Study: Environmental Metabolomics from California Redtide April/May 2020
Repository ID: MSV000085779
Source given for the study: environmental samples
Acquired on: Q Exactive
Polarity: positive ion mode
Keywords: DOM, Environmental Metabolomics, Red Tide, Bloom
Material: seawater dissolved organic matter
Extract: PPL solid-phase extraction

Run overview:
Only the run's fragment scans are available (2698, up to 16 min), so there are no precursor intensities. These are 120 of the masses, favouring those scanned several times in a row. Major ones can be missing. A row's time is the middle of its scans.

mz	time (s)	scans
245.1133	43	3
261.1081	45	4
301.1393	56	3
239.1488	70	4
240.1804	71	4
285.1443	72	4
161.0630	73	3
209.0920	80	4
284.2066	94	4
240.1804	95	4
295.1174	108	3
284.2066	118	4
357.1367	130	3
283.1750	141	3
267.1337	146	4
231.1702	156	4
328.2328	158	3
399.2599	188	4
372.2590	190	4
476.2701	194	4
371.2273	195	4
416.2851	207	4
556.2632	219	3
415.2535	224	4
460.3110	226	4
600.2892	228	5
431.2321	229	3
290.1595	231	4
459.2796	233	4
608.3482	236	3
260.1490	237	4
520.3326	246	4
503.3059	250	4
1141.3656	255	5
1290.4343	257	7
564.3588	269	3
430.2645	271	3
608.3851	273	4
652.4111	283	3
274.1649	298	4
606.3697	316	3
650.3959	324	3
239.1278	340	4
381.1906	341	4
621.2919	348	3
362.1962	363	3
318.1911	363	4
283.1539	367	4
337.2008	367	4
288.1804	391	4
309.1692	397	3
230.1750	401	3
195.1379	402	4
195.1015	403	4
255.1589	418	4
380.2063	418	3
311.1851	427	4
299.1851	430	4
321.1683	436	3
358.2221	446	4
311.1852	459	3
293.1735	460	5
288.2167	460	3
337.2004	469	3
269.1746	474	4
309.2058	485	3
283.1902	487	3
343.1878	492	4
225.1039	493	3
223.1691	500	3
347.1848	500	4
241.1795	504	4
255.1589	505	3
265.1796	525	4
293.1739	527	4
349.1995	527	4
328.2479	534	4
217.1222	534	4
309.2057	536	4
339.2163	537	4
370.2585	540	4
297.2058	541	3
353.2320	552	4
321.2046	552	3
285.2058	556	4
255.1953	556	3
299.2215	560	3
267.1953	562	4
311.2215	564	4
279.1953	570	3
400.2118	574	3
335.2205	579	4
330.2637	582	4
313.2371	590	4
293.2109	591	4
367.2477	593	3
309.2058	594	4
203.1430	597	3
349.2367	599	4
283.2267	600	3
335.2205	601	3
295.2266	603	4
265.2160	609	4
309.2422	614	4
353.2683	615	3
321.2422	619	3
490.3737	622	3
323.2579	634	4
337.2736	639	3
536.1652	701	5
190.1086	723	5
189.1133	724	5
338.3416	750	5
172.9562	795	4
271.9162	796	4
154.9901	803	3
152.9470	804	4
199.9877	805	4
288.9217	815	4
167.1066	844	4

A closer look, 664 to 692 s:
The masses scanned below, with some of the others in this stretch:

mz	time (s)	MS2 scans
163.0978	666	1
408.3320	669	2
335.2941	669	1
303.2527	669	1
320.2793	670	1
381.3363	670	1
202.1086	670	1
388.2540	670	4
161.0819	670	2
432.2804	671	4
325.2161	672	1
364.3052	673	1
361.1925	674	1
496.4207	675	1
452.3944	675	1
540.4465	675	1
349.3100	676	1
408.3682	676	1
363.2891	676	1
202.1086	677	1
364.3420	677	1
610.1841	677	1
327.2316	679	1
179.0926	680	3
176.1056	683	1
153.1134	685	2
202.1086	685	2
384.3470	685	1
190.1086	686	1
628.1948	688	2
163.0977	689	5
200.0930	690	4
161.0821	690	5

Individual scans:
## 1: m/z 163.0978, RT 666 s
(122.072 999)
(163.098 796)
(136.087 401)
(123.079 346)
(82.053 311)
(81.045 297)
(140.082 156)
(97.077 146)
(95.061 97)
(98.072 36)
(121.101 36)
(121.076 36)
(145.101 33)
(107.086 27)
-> Ion formula C8H11N4+; adduct and structure open.
Peaks:
81.045: C4H5N2+ (C4H6N2 lost)
95.061: C5H7N2+ (C3H4N2 lost)
97.077: C5H9N2+ (C3H2N2 lost)
122.072: C6H8N3+ (C2H3N lost)
136.087: C7H10N3+ (HCN lost)
163.098: C8H11N4+ (precursor)

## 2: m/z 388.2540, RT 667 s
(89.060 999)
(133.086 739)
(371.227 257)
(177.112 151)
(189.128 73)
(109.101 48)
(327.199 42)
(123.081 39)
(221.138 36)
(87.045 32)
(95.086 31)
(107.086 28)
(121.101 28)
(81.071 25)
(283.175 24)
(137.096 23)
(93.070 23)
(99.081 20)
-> Octaethylene glycol, OCCOCCOCCOCCOCCOCCOCCOCCO or a close isomer (C16H34O9, [M+NH4]+).
Chance of each structure for C16H34O9 [M+NH4]+:
Octaethylene glycol, OCCOCCOCCOCCOCCOCCOCCOCCO: 0.45
none of these: 0.55
Peaks:
89.060: C4H9O2+
109.101: C8H13+
177.112: C8H17O4+
189.128: C13H17O+

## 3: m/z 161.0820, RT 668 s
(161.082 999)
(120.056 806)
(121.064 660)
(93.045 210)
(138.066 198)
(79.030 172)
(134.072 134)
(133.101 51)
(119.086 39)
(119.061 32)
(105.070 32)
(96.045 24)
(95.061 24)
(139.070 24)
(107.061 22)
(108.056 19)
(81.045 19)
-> Ion formula C8H9N4+; adduct and structure open.
Peaks:
79.030: C4H3N2+ (C4H6N2 lost)
93.045: C5H5N2+ (C3H4N2 lost)
120.056: C6H6N3+ (C2H3N lost)
121.064: C6H7N3+•
134.072: C7H8N3+ (HCN lost)
161.082: C8H9N4+ (precursor)

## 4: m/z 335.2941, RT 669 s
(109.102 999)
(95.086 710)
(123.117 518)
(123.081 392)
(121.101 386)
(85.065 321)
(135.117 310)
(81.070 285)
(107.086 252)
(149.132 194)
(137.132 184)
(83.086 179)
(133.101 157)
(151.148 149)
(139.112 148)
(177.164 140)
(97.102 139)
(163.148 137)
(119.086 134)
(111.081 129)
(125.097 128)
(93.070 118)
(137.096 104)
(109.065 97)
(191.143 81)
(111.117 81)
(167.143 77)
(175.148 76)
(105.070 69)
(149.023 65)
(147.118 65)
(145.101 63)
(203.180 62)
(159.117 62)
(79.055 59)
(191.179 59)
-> Ion formula C22H39O2+; adduct and structure open.
Peaks:
79.055: C6H7+
81.070: C6H9+
83.086: C6H11+
85.065: C5H9O+
93.070: C7H9+
95.086: C7H11+
97.102: C7H13+
105.070: C8H9+
107.086: C8H11+
109.065: C7H9O+
109.102: C8H13+
111.081: C7H11O+
111.117: C8H15+
119.086: C9H11+
123.117: C9H15+
125.097: C8H13O+
137.132: C10H17+ (C12H22O2 lost)
139.112: C9H15O+ (C13H24O lost)
145.101: C11H13+
149.132: C11H17+ (C11H22O2 lost)
151.148: C11H19+ (C11H20O2 lost)
159.117: C12H15+
163.148: C12H19+ (C10H20O2 lost)
167.143: C11H19O+ (C11H20O lost)
175.148: C13H19+ (C9H20O2 lost)
177.164: C13H21+ (C9H18O2 lost)
191.143: C13H19O+ (C9H20O lost)
191.179: C14H23+ (C8H16O2 lost)
203.180: C15H23+ (C7H16O2 lost)

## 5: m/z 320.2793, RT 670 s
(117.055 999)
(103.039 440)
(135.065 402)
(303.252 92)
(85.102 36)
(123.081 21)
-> Ion formula C17H38NO4+; adduct and structure open.
Peaks:
103.039: C4H7O3+
117.055: C5H9O3+
135.065: C5H11O4+ (C12H27N lost)
303.252: C17H35O4+ (NH3 lost)

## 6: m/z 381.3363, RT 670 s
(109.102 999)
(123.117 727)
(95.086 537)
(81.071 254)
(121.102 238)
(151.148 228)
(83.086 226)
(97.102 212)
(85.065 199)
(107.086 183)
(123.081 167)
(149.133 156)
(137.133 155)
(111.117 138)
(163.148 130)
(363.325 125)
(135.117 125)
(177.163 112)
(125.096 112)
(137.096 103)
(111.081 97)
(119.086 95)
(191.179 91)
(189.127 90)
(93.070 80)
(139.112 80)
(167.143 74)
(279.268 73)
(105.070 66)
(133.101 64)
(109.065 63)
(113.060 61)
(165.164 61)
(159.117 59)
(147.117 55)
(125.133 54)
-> Ion formula C24H45O3+; adduct and structure open.
Peaks:
81.071: C6H9+
83.086: C6H11+
85.065: C5H9O+
93.070: C7H9+
95.086: C7H11+
97.102: C7H13+
105.070: C8H9+
107.086: C8H11+
109.065: C7H9O+
109.102: C8H13+
111.081: C7H11O+
111.117: C8H15+
113.060: C6H9O2+
119.086: C9H11+
123.117: C9H15+
125.096: C8H13O+
125.133: C9H17+
137.133: C10H17+
139.112: C9H15O+
149.133: C11H17+
151.148: C11H19+
159.117: C12H15+
163.148: C12H19+
165.164: C12H21+
167.143: C11H19O+
189.127: C13H17O+
191.179: C14H23+ (C10H22O3 lost)
279.268: C19H35O+ (C5H10O2 lost)

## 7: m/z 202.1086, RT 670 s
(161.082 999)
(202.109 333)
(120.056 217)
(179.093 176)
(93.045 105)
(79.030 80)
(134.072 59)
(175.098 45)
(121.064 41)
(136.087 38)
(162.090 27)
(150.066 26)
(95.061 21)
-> Ion formula C10H12N5+; adduct and structure open.
Peaks:
79.030: C4H3N2+ (C6H9N3 lost)
93.045: C5H5N2+ (C5H7N3 lost)
120.056: C6H6N3+ (C4H6N2 lost)
134.072: C7H8N3+ (C3H4N2 lost)
161.082: C8H9N4+ (C2H3N lost)
175.098: C9H11N4+ (HCN lost)
202.109: C10H12N5+ (precursor)

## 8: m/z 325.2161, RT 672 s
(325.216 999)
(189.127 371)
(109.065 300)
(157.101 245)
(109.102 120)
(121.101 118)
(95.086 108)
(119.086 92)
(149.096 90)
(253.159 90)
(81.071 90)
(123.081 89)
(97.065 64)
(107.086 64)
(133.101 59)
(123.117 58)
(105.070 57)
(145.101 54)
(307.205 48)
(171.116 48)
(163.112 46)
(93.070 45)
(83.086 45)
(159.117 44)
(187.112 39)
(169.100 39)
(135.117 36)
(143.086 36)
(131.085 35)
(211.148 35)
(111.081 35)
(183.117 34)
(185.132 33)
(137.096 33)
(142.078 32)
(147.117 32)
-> Ion formula C22H29O2+; adduct and structure open.
Peaks:
81.071: C6H9+
83.086: C6H11+
93.070: C7H9+
95.086: C7H11+
97.065: C6H9O+
105.070: C8H9+
107.086: C8H11+
109.065: C7H9O+
109.102: C8H13+
111.081: C7H11O+
119.086: C9H11+
123.117: C9H15+
131.085: C10H11+ (C12H18O2 lost)
143.086: C11H11+ (C11H18O2 lost)
145.101: C11H13+ (C11H16O2 lost)
149.096: C10H13O+ (C12H16O lost)
157.101: C12H13+ (C10H16O2 lost)
159.117: C12H15+ (C10H14O2 lost)
163.112: C11H15O+ (C11H14O lost)
169.100: C13H13+ (C9H16O2 lost)
171.116: C13H15+ (C9H14O2 lost)
183.117: C14H15+ (C8H14O2 lost)
185.132: C14H17+ (C8H12O2 lost)
187.112: C13H15O+ (C9H14O lost)
189.127: C13H17O+ (C9H12O lost)
211.148: C16H19+ (C6H10O2 lost)
253.159: C18H21O+ (C4H8O lost)
325.216: C22H29O2+ (precursor)

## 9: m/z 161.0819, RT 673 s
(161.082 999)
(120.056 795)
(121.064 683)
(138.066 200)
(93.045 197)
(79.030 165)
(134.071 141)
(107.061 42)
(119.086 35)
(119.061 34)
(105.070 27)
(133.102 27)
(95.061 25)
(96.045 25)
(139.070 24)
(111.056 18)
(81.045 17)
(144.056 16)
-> Ion formula C8H9N4+; adduct and structure open.
Peaks:
79.030: C4H3N2+ (C4H6N2 lost)
93.045: C5H5N2+ (C3H4N2 lost)
107.061: C6H7N2+ (C2H2N2 lost)
119.061: C7H7N2+ (CH2N2 lost)
120.056: C6H6N3+ (C2H3N lost)
121.064: C6H7N3+•
134.071: C7H8N3+ (HCN lost)
161.082: C8H9N4+ (precursor)

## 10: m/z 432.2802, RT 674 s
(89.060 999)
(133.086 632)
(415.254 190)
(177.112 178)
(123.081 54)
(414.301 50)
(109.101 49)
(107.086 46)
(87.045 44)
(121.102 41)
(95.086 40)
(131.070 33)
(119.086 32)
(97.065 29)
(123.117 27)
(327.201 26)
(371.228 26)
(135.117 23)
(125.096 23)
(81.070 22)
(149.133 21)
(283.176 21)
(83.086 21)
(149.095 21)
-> Nonaethylene glycol, OCCOCCOCCOCCOCCOCCOCCOCCOCCO or a close isomer (C18H38O10, [M+NH4]+).
Chance of each structure for C18H38O10 [M+NH4]+:
Nonaethylene glycol, OCCOCCOCCOCCOCCOCCOCCOCCOCCO: 0.43
none of these: 0.57
Peaks:
87.045: C4H7O2+
89.060: C4H9O2+
95.086: C7H11+
107.086: C8H11+
109.101: C8H13+
177.112: C8H17O4+
415.254: C18H39O10+ (NH3 lost)

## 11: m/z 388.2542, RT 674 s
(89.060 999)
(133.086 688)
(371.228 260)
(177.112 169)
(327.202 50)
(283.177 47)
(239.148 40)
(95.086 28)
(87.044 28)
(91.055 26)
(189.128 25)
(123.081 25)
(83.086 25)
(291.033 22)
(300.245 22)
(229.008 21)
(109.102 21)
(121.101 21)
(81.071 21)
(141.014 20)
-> Octaethylene glycol, OCCOCCOCCOCCOCCOCCOCCOCCO or a close isomer (C16H34O9, [M+NH4]+). Class: Organooxygen compounds.
Chance of each structure for C16H34O9 [M+NH4]+:
Octaethylene glycol, OCCOCCOCCOCCOCCOCCOCCOCCO: 0.45
none of these: 0.55
Peaks:
89.060: C4H9O2+
177.112: C8H17O4+
327.202: C14H31O8+ (C2H7NO lost)
371.228: C16H35O9+ (NH3 lost)

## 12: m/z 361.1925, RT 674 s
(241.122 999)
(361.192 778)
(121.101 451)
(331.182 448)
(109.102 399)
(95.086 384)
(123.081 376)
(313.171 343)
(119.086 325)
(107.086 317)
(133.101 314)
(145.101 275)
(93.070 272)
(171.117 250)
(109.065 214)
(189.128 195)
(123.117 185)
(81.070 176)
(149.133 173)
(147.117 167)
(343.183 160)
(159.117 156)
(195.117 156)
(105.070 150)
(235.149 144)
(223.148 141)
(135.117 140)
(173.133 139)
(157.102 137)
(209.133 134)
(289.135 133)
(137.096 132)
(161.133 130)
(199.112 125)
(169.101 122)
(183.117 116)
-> Tentative formulas, best first: C21H30O3P+ 0.44; C20H26FN2O3+ 0.26. Losses from the precursor: H2O to 343.183, CH2O to 331.182. Low-mass fragments fit 173.133 C13H17+, 171.117 C13H15+, 169.101 C13H13+, 161.133 C12H17+, 159.117 C12H15+, 157.102 C12H13+, 149.133 C11H17+, 145.101 C11H13+, 123.117 C9H15+, 119.086 C9H11+, 109.102 C8H13+, 109.065 C7H9O+, 107.086 C8H11+, 105.070 C8H9+, 95.086 C7H11+, 93.070 C7H9+, 81.070 C6H9+.

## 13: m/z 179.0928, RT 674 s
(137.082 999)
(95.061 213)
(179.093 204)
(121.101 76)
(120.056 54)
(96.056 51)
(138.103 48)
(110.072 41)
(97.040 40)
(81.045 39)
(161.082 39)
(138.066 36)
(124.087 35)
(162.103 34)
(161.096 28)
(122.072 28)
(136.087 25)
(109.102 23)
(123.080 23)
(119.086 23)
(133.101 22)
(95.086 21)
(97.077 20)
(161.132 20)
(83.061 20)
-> Ion formula C8H11N4O+; adduct and structure open.
Peaks:
95.061: C5H7N2+ (C3H4N2O lost)
96.056: C4H6N3+ (C4H5NO lost)
97.040: C4H5N2O+ (C4H6N2 lost)
110.072: C5H8N3+ (C3H3NO lost)
120.056: C6H6N3+ (C2H5NO lost)
137.082: C6H9N4+ (C2H2O lost)
179.093: C8H11N4O+ (precursor)

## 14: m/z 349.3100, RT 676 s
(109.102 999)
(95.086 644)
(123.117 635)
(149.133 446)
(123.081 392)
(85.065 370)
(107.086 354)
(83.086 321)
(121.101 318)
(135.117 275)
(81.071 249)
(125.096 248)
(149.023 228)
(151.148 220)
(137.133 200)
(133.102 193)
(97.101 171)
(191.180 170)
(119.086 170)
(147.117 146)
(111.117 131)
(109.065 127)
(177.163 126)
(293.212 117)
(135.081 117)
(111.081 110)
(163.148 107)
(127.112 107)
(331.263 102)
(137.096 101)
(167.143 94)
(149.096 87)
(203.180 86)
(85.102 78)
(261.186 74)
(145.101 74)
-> Ion formula C23H41O2+; adduct and structure open.
Peaks:
81.071: C6H9+
83.086: C6H11+
85.065: C5H9O+
85.102: C6H13+
95.086: C7H11+
97.101: C7H13+
107.086: C8H11+
109.065: C7H9O+
109.102: C8H13+
111.081: C7H11O+
111.117: C8H15+
119.086: C9H11+
123.117: C9H15+
125.096: C8H13O+
127.112: C8H15O+
135.081: C9H11O+
137.133: C10H17+
145.101: C11H13+
149.096: C10H13O+
149.133: C11H17+
151.148: C11H19+ (C12H22O2 lost)
163.148: C12H19+ (C11H22O2 lost)
167.143: C11H19O+ (C12H22O lost)
177.163: C13H21+ (C10H20O2 lost)
191.180: C14H23+ (C9H18O2 lost)
203.180: C15H23+ (C8H18O2 lost)

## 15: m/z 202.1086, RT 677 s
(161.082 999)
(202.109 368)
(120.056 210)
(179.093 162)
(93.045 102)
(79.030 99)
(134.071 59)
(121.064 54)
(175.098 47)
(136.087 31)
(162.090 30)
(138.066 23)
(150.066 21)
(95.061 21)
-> Ion formula C10H12N5+; adduct and structure open.
Peaks:
79.030: C4H3N2+ (C6H9N3 lost)
93.045: C5H5N2+ (C5H7N3 lost)
120.056: C6H6N3+ (C4H6N2 lost)
134.071: C7H8N3+ (C3H4N2 lost)
161.082: C8H9N4+ (C2H3N lost)
175.098: C9H11N4+ (HCN lost)
202.109: C10H12N5+ (precursor)

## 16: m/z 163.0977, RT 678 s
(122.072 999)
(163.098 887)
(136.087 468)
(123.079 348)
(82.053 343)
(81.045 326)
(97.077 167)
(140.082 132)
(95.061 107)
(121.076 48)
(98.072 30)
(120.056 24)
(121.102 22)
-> Ion formula C8H11N4+; adduct and structure open.
Peaks:
81.045: C4H5N2+ (C4H6N2 lost)
95.061: C5H7N2+ (C3H4N2 lost)
97.077: C5H9N2+ (C3H2N2 lost)
121.076: C7H9N2+ (CH2N2 lost)
122.072: C6H8N3+ (C2H3N lost)
136.087: C7H10N3+ (HCN lost)
163.098: C8H11N4+ (precursor)

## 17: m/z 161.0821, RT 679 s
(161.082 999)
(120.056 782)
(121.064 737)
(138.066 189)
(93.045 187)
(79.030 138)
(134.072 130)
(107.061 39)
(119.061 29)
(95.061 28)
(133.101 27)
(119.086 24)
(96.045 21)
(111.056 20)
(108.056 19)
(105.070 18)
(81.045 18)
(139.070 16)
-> Ion formula C8H9N4+; adduct and structure open.
Peaks:
79.030: C4H3N2+ (C4H6N2 lost)
93.045: C5H5N2+ (C3H4N2 lost)
107.061: C6H7N2+ (C2H2N2 lost)
120.056: C6H6N3+ (C2H3N lost)
121.064: C6H7N3+•
134.072: C7H8N3+ (HCN lost)
161.082: C8H9N4+ (precursor)

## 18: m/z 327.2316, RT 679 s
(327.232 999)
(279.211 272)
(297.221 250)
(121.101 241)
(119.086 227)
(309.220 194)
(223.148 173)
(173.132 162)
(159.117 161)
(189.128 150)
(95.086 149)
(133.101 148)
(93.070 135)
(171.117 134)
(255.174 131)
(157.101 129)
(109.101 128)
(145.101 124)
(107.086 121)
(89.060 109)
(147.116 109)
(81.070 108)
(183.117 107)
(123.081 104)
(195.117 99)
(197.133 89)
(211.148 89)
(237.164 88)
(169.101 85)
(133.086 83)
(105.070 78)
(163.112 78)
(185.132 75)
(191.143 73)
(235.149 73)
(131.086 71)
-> Ion formula C22H31O2+; adduct and structure open.
Peaks:
81.070: C6H9+
93.070: C7H9+
95.086: C7H11+
105.070: C8H9+
107.086: C8H11+
109.101: C8H13+
119.086: C9H11+
131.086: C10H11+ (C12H20O2 lost)
145.101: C11H13+ (C11H18O2 lost)
157.101: C12H13+ (C10H18O2 lost)
159.117: C12H15+ (C10H16O2 lost)
163.112: C11H15O+ (C11H16O lost)
169.101: C13H13+ (C9H18O2 lost)
171.117: C13H15+ (C9H16O2 lost)
173.132: C13H17+ (C9H14O2 lost)
183.117: C14H15+ (C8H16O2 lost)
185.132: C14H17+ (C8H14O2 lost)
189.128: C13H17O+ (C9H14O lost)
191.143: C13H19O+ (C9H12O lost)
195.117: C15H15+ (C7H16O2 lost)
197.133: C15H17+ (C7H14O2 lost)
211.148: C16H19+ (C6H12O2 lost)
223.148: C17H19+ (C5H12O2 lost)
237.164: C18H21+ (C4H10O2 lost)
255.174: C18H23O+ (C4H8O lost)
279.211: C21H27+ (CH4O2 lost)
297.221: C21H29O+ (CH2O lost)
327.232: C22H31O2+ (precursor)

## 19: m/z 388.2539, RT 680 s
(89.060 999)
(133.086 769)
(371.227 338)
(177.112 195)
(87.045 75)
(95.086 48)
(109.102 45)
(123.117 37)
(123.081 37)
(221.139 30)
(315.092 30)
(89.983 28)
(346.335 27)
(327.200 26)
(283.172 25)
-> Octaethylene glycol, OCCOCCOCCOCCOCCOCCOCCOCCO or a close isomer (C16H34O9, [M+NH4]+).
Chance of each structure for C16H34O9 [M+NH4]+:
Octaethylene glycol, OCCOCCOCCOCCOCCOCCOCCOCCO: 0.45
none of these: 0.55
Peaks:
87.045: C4H7O2+
89.060: C4H9O2+
95.086: C7H11+
109.102: C8H13+
177.112: C8H17O4+
371.227: C16H35O9+ (NH3 lost)

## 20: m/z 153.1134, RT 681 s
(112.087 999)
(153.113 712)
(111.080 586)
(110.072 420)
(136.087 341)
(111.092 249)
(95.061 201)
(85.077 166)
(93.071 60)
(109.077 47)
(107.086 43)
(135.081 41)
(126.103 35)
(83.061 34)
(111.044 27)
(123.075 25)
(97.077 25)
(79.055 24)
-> Ion formula C7H13N4+; adduct and structure open.
Peaks:
85.077: C4H9N2+ (C3H4N2 lost)
95.061: C5H7N2+ (C2H6N2 lost)
109.077: C6H9N2+ (CH4N2 lost)
110.072: C5H8N3+ (C2H5N lost)
111.092: C6H11N2+ (CH2N2 lost)
112.087: C5H10N3+ (C2H3N lost)
136.087: C7H10N3+ (NH3 lost)
153.113: C7H13N4+ (precursor)

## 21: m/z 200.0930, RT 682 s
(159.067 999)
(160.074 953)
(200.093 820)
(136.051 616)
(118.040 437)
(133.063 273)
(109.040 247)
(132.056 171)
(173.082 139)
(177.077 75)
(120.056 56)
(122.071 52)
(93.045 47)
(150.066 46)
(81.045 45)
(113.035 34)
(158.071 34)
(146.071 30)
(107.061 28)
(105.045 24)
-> Ion formula C10H10N5+; adduct and structure open.
Peaks:
81.045: C4H5N2+ (C6H5N3 lost)
93.045: C5H5N2+ (C5H5N3 lost)
118.040: C6H4N3+ (C4H6N2 lost)
120.056: C6H6N3+ (C4H4N2 lost)
122.071: C6H8N3+ (C4H2N2 lost)
132.056: C7H6N3+ (C3H4N2 lost)
133.063: C7H7N3+•
159.067: C8H7N4+ (C2H3N lost)
160.074: C8H8N4+•
173.082: C9H9N4+ (HCN lost)
200.093: C10H10N5+ (precursor)

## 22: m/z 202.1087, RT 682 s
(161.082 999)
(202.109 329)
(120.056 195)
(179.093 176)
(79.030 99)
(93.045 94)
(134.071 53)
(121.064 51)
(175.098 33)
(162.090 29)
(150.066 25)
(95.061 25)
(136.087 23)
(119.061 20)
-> Ion formula C10H12N5+; adduct and structure open.
Peaks:
79.030: C4H3N2+ (C6H9N3 lost)
93.045: C5H5N2+ (C5H7N3 lost)
120.056: C6H6N3+ (C4H6N2 lost)
134.071: C7H8N3+ (C3H4N2 lost)
161.082: C8H9N4+ (C2H3N lost)
202.109: C10H12N5+ (precursor)

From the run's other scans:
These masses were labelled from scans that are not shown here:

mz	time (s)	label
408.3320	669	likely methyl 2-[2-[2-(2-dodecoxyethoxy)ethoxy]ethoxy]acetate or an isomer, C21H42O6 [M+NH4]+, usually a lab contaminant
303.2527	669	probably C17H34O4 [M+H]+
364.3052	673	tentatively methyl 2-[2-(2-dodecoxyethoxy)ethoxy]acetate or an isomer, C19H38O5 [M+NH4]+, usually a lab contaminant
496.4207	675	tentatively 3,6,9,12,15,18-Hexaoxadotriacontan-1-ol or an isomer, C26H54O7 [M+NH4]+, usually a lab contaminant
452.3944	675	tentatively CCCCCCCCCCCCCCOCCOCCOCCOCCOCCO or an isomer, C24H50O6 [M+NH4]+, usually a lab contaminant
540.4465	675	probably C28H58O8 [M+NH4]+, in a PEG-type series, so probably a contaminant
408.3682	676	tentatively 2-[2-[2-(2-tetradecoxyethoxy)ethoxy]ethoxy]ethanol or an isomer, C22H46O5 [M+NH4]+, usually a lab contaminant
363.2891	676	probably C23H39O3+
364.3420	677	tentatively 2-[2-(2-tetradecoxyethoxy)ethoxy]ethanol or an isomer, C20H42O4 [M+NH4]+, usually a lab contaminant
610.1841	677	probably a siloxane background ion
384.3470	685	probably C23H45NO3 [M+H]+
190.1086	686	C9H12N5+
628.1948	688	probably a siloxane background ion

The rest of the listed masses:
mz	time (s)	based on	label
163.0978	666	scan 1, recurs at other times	C8H11N4+ (perhaps background, or a peak's tail)
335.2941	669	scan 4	C22H39O2+
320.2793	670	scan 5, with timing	probably [M+NH4]+ of the molecule that gives 303.2527 (C17H34O4)
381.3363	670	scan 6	C24H45O3+
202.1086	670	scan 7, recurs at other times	C10H12N5+ (perhaps background, or a peak's tail)
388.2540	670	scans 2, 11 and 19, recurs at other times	Octaethylene glycol or an isomer, C16H34O9 [M+NH4]+, usually a lab contaminant (perhaps background, or a peak's tail)
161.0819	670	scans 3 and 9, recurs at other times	C8H9N4+ (perhaps background, or a peak's tail)
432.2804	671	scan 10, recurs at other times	Nonaethylene glycol or an isomer, C18H38O10 [M+NH4]+, usually a lab contaminant (perhaps background, or a peak's tail)
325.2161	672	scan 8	C22H29O2+
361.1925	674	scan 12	unassigned
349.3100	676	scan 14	C23H41O2+
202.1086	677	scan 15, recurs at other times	C10H12N5+ (perhaps background, or a peak's tail)
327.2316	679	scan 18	C22H31O2+
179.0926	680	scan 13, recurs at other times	C8H11N4O+ (perhaps background, or a peak's tail)
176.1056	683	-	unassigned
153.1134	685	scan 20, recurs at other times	C7H13N4+ (perhaps background, or a peak's tail)
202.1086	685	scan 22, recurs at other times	C10H12N5+ (perhaps background, or a peak's tail)
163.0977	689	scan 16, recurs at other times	C8H11N4+ (perhaps background, or a peak's tail)
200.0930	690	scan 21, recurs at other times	C10H10N5+ (perhaps background, or a peak's tail)
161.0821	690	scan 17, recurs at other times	C8H9N4+ (perhaps background, or a peak's tail)

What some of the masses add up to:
- At 669 s, 2 masses probably come from one molecule, C17H34O4: 303.2527 [M+H]+ and 320.2793 [M+NH4]+.